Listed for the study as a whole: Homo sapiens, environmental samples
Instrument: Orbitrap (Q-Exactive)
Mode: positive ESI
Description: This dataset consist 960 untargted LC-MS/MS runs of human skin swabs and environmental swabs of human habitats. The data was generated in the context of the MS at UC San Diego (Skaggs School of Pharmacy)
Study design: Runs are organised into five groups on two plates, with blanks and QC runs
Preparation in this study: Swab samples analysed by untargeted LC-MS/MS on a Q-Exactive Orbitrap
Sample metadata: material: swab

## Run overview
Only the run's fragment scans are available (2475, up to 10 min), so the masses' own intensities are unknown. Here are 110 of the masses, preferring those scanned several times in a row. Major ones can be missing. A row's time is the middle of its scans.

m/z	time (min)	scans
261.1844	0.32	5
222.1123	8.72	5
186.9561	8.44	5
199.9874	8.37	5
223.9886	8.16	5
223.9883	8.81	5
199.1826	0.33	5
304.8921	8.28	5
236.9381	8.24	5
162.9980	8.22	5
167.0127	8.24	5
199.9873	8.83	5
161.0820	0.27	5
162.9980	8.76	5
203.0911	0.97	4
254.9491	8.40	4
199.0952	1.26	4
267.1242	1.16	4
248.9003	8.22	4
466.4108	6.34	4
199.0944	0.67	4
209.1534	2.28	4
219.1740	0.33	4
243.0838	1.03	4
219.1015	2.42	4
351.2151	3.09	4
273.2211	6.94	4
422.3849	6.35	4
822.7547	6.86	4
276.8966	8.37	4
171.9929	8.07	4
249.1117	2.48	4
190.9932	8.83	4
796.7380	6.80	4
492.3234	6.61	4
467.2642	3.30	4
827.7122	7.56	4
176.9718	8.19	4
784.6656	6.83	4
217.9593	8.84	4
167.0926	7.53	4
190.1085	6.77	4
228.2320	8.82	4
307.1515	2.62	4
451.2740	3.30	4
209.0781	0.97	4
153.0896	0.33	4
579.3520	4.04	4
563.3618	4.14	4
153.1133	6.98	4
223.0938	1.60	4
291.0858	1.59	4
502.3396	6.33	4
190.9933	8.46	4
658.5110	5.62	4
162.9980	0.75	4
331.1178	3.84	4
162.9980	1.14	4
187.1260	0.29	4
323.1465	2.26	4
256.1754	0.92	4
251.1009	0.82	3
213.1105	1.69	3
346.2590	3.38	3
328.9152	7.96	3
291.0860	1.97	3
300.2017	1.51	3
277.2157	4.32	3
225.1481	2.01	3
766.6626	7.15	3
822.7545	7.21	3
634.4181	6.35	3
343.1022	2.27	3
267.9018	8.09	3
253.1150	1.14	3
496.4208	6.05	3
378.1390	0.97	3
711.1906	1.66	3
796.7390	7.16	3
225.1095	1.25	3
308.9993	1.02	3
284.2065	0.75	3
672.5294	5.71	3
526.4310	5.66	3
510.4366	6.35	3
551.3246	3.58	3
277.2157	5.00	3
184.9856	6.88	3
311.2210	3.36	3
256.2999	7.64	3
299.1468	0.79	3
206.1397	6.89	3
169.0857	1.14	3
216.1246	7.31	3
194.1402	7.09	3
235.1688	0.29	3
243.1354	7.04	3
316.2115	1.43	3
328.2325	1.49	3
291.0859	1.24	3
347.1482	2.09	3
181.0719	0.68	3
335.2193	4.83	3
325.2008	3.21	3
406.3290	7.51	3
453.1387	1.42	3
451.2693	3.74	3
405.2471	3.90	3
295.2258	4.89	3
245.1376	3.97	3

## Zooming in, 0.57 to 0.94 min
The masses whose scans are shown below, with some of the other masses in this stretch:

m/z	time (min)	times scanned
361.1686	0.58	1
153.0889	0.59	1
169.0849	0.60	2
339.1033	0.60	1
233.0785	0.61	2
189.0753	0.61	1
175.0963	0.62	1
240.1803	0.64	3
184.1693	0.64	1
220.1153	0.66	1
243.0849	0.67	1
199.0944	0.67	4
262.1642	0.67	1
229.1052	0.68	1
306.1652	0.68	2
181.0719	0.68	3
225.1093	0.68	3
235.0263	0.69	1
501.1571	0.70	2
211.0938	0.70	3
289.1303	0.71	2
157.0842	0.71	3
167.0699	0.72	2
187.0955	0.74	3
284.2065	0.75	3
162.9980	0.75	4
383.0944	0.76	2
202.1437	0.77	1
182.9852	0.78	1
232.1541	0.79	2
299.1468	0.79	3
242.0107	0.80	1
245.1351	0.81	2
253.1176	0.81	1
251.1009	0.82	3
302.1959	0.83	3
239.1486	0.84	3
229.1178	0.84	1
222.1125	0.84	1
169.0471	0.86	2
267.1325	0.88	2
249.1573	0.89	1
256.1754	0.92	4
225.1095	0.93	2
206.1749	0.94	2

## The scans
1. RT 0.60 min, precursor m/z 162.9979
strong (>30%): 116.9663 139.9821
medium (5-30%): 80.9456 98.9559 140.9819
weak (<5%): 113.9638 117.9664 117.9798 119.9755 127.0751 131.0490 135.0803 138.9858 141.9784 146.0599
Likely inorganic or metal-containing ion. (p = 0.80)

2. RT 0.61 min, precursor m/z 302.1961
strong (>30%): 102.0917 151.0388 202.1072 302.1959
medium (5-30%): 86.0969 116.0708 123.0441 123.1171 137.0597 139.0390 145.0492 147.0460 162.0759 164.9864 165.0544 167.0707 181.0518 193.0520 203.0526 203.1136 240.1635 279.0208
Best ion formula, uncertain: C15H28NO5+. (p = 0.63).
Ranked candidates for C15H27NO5 [M+H]+: CC1(C)CC(O)CC(C)(C)N1C(CCCC(=O)O)C(=O)O (in silico) 15%; not listed 85%
Peak assignments: 86.0969 = C5H12N+; 102.0917 = C5H12NO+; 116.0708 = C5H10NO2+ (C10H18O3 lost); 123.0441 = C7H7O2+; 123.1171 = C9H15+ (C6H13NO5 lost); 137.0597 = C8H9O2+; 139.0390 = C7H7O3+; 145.0492 = C6H9O4+ (C9H19NO lost); 151.0388 = C8H7O3+; 162.0759 = C6H12NO4+ (C9H16O lost); 165.0544 = C9H9O3+; 202.1072 = C9H16NO4+ (C6H12O lost); 302.1959 = C15H28NO5+ (precursor)

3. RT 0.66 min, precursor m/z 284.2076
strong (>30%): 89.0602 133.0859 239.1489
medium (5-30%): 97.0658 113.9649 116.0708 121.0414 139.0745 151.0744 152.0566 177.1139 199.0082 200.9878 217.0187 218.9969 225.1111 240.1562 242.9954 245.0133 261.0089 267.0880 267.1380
Composition C12H30NO6+; not identified further. A better scan would help confirm this. (p = 0.93).
Peak assignments: 89.0602 = C4H9O2+; 97.0658 = C6H9O+; 133.0859 = C6H13O3+; 139.0745 = C8H11O2+; 239.1489 = C10H23O6+ (C2H7N lost)

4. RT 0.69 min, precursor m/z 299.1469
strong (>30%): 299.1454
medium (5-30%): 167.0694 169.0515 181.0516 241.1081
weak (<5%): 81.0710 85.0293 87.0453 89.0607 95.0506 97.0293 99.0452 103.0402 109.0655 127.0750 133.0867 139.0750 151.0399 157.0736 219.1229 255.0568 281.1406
Best ion formula, uncertain: C13H24NaO6+. A better scan would help confirm this.

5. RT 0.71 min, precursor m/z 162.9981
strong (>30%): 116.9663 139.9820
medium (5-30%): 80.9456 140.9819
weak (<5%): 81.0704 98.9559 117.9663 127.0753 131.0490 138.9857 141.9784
Likely inorganic or metal-containing ion. (p = 0.80)

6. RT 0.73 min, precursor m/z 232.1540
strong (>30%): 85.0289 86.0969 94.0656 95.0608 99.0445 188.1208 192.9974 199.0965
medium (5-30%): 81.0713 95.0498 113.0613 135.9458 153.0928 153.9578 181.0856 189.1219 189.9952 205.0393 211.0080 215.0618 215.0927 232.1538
Composition C11H22NO4+; not identified further. Much of the strong signal is not assigned to this ion.

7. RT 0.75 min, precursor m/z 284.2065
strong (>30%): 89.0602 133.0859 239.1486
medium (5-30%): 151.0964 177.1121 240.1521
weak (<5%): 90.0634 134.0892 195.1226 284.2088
[M+NH4]+ of C12H26O6; best candidate, uncertain: 3,6,9,12,15-Pentaoxaheptadecan-1-ol, CCOCCOCCOCCOCCOCCO. (p = 0.55). Class: Organooxygen compounds.
Ranked candidates for C12H26O6 [M+NH4]+: 3,6,9,12,15-Pentaoxaheptadecan-1-ol, CCOCCOCCOCCOCCOCCO 55%; not listed 45%
Peak assignments: 89.0602 = C4H9O2+; 133.0859 = C6H13O3+; 151.0964 = C6H15O4+ (C6H15NO2 lost); 195.1226 = C8H19O5+ (C4H11NO lost); 239.1486 = C10H23O6+ (C2H7N lost); 284.2088 = C12H30NO6+ (precursor)

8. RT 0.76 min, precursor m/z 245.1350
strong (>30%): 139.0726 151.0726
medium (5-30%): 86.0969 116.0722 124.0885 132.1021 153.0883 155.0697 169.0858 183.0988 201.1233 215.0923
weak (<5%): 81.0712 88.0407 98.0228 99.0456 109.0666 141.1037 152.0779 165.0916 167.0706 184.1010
Best ion formula, uncertain: C8H17N6O3+. (p = 0.66).
Peak assignments: 86.0969 = C5H12N+ (C3H5N5O3 lost); 155.0697 = C6H9N3O2+•; 183.0988 = C6H11N6O+ (C2H6O2 lost)

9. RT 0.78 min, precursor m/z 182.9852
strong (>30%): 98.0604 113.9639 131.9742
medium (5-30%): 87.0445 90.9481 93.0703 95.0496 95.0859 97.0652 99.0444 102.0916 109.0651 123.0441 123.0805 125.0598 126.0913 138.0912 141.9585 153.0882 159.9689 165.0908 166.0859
Reads as iron adduct ion (FeC5H7N2O2+). A better scan would help confirm this. (p = 0.92)

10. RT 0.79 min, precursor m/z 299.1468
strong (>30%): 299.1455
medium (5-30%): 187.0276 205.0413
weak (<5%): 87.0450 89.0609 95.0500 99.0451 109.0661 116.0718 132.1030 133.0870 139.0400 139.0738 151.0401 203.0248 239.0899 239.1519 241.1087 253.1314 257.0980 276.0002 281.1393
Best ion formula, uncertain: C13H24NaO6+. A better scan would help confirm this.

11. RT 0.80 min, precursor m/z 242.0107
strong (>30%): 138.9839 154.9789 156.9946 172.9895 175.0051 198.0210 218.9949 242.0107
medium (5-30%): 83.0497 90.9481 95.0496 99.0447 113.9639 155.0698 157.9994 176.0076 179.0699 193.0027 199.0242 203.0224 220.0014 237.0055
Reads as iron adduct ion (FeC8H12NO4+). (p = 0.91)

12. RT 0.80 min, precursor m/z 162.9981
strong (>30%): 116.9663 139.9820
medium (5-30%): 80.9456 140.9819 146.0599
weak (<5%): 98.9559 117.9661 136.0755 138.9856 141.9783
Likely inorganic or metal-containing ion. (p = 0.80)

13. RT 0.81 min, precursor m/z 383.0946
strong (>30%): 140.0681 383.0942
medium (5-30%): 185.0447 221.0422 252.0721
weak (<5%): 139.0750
Composition C15H20NaO10+; not identified further.

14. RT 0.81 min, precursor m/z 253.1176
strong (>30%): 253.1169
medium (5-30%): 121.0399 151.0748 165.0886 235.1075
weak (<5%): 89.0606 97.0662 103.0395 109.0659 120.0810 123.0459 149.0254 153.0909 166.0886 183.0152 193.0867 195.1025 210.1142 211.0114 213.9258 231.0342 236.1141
Mass differences fit H2O to 235.1075. Ranked ion formulas (unconfirmed): C12H17N2O4+, score 0.93. The first would be C12H16N2O4 as [M+H]+. If C12H17N2O4+: assigned ions: 235.1075 C12H15N2O3+, 195.1025 C11H15O3+, 193.0867 C11H13O3+, 153.0909 C9H13O2+, 151.0748 C9H11O2+, 121.0399 C6H5N2O+, 120.0810 C8H10N+, 103.0395 C4H7O3+, 89.0606 C4H9O2+.

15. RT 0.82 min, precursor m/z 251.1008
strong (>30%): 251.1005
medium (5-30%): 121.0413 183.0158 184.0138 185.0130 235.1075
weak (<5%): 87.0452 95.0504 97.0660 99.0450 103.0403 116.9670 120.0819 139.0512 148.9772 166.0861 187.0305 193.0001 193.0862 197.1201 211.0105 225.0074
Best ion formula, uncertain: C10H16N2NaO4+. This ion alone may not settle the call.

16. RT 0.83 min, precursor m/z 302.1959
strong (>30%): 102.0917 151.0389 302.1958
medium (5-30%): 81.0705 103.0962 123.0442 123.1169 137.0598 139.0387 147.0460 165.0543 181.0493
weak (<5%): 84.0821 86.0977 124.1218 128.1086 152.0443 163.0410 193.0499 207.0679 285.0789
[M+H]+ of C15H27NO5, probably CC1(C)CC(OC(=O)CCC(=O)O)CC(C)(C)N1CCO. (p = 0.71).
Ranked candidates for C15H27NO5 [M+H]+: CC1(C)CC(OC(=O)CCC(=O)O)CC(C)(C)N1CCO 71%; not listed 29%
Peak assignments: 81.0705 = C6H9+; 102.0917 = C5H12NO+; 123.0442 = C7H7O2+; 123.1169 = C9H15+ (C6H13NO5 lost); 137.0598 = C8H9O2+; 139.0387 = C7H7O3+; 151.0389 = C8H7O3+; 165.0543 = C9H9O3+; 302.1958 = C15H28NO5+ (precursor)

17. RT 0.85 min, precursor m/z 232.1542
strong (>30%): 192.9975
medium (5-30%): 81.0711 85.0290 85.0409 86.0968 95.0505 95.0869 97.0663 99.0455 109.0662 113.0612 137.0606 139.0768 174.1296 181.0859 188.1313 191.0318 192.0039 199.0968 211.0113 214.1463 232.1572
Best ion formula, uncertain: C11H22NO4+.

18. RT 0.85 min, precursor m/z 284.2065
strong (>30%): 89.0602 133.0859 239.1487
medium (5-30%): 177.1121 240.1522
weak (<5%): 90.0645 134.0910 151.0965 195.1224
[M+NH4]+ of C12H26O6; best candidate, uncertain: 3,6,9,12,15-Pentaoxaheptadecan-1-ol, CCOCCOCCOCCOCCOCCO. (p = 0.55). Class: Organooxygen compounds.
Ranked candidates for C12H26O6 [M+NH4]+: 3,6,9,12,15-Pentaoxaheptadecan-1-ol, CCOCCOCCOCCOCCOCCO 55%; not listed 45%
Peak assignments: 89.0602 = C4H9O2+; 133.0859 = C6H13O3+; 151.0965 = C6H15O4+ (C6H15NO2 lost); 239.1487 = C10H23O6+ (C2H7N lost)

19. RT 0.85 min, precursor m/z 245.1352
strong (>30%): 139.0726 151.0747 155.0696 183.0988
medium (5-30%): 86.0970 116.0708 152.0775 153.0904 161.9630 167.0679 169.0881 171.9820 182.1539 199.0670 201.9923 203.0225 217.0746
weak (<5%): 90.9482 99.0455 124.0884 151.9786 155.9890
Best ion formula, uncertain: C10H22NaO5+. This ion alone may not settle the call.

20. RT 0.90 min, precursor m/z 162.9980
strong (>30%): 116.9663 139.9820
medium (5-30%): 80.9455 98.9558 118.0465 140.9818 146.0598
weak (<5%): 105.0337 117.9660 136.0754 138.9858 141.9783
Likely inorganic or metal-containing ion. (p = 0.80)

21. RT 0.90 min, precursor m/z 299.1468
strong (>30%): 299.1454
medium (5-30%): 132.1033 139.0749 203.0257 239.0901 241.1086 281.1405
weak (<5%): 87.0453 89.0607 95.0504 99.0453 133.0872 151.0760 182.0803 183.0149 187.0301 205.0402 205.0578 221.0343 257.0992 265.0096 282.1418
Mass differences fit C3H6 to 257.0992.

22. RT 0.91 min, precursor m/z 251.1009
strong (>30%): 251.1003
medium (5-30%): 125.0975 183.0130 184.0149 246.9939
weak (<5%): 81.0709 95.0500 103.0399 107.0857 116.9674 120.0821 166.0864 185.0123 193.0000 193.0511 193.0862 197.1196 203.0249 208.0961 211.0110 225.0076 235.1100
Best ion formula, uncertain: C10H16N2NaO4+. A better scan would help confirm this.

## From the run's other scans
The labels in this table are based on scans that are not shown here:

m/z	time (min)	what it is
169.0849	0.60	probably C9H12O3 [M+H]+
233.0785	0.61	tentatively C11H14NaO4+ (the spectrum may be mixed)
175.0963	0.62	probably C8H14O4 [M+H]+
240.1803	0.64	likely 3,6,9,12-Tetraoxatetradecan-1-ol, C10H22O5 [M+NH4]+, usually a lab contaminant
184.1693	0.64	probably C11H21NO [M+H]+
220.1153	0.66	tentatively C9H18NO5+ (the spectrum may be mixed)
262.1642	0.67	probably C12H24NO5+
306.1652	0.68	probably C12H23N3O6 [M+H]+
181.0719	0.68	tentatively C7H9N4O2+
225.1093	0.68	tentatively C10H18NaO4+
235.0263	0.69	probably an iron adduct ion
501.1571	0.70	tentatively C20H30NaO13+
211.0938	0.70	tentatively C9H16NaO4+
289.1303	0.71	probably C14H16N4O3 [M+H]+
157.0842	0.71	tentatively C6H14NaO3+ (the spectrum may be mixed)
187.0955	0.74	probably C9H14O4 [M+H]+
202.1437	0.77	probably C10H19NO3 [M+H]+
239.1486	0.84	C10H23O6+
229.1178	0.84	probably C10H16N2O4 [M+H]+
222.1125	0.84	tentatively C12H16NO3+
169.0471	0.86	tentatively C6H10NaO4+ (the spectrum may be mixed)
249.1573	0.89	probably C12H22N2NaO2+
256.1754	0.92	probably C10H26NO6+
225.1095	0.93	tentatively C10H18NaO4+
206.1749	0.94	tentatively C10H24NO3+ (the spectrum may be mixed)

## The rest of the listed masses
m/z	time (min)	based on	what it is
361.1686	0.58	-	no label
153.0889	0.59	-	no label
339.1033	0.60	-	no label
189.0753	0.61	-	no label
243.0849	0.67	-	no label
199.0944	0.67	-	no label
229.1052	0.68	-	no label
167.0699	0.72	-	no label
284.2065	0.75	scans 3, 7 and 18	tentatively 3,6,9,12,15-Pentaoxaheptadecan-1-ol, C12H26O6 [M+NH4]+, usually a lab contaminant
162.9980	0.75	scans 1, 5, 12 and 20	probably an inorganic or metal-containing ion
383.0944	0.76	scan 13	probably C15H20NaO10+
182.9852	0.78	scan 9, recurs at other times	probably an iron adduct ion (perhaps background, or a peak's tail)
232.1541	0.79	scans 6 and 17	probably C11H22NO4+ (the spectrum may be mixed)
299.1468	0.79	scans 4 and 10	tentatively C13H24NaO6+
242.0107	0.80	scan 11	probably an iron adduct ion
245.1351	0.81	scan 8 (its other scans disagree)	tentatively C8H17N6O3+
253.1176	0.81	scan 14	no label
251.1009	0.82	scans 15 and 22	tentatively C10H16N2NaO4+
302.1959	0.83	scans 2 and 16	likely CC1(C)CC(OC(=O)CCC(=O)O)CC(C)(C)N1CCO, C15H27NO5 [M+H]+, usually a lab contaminant
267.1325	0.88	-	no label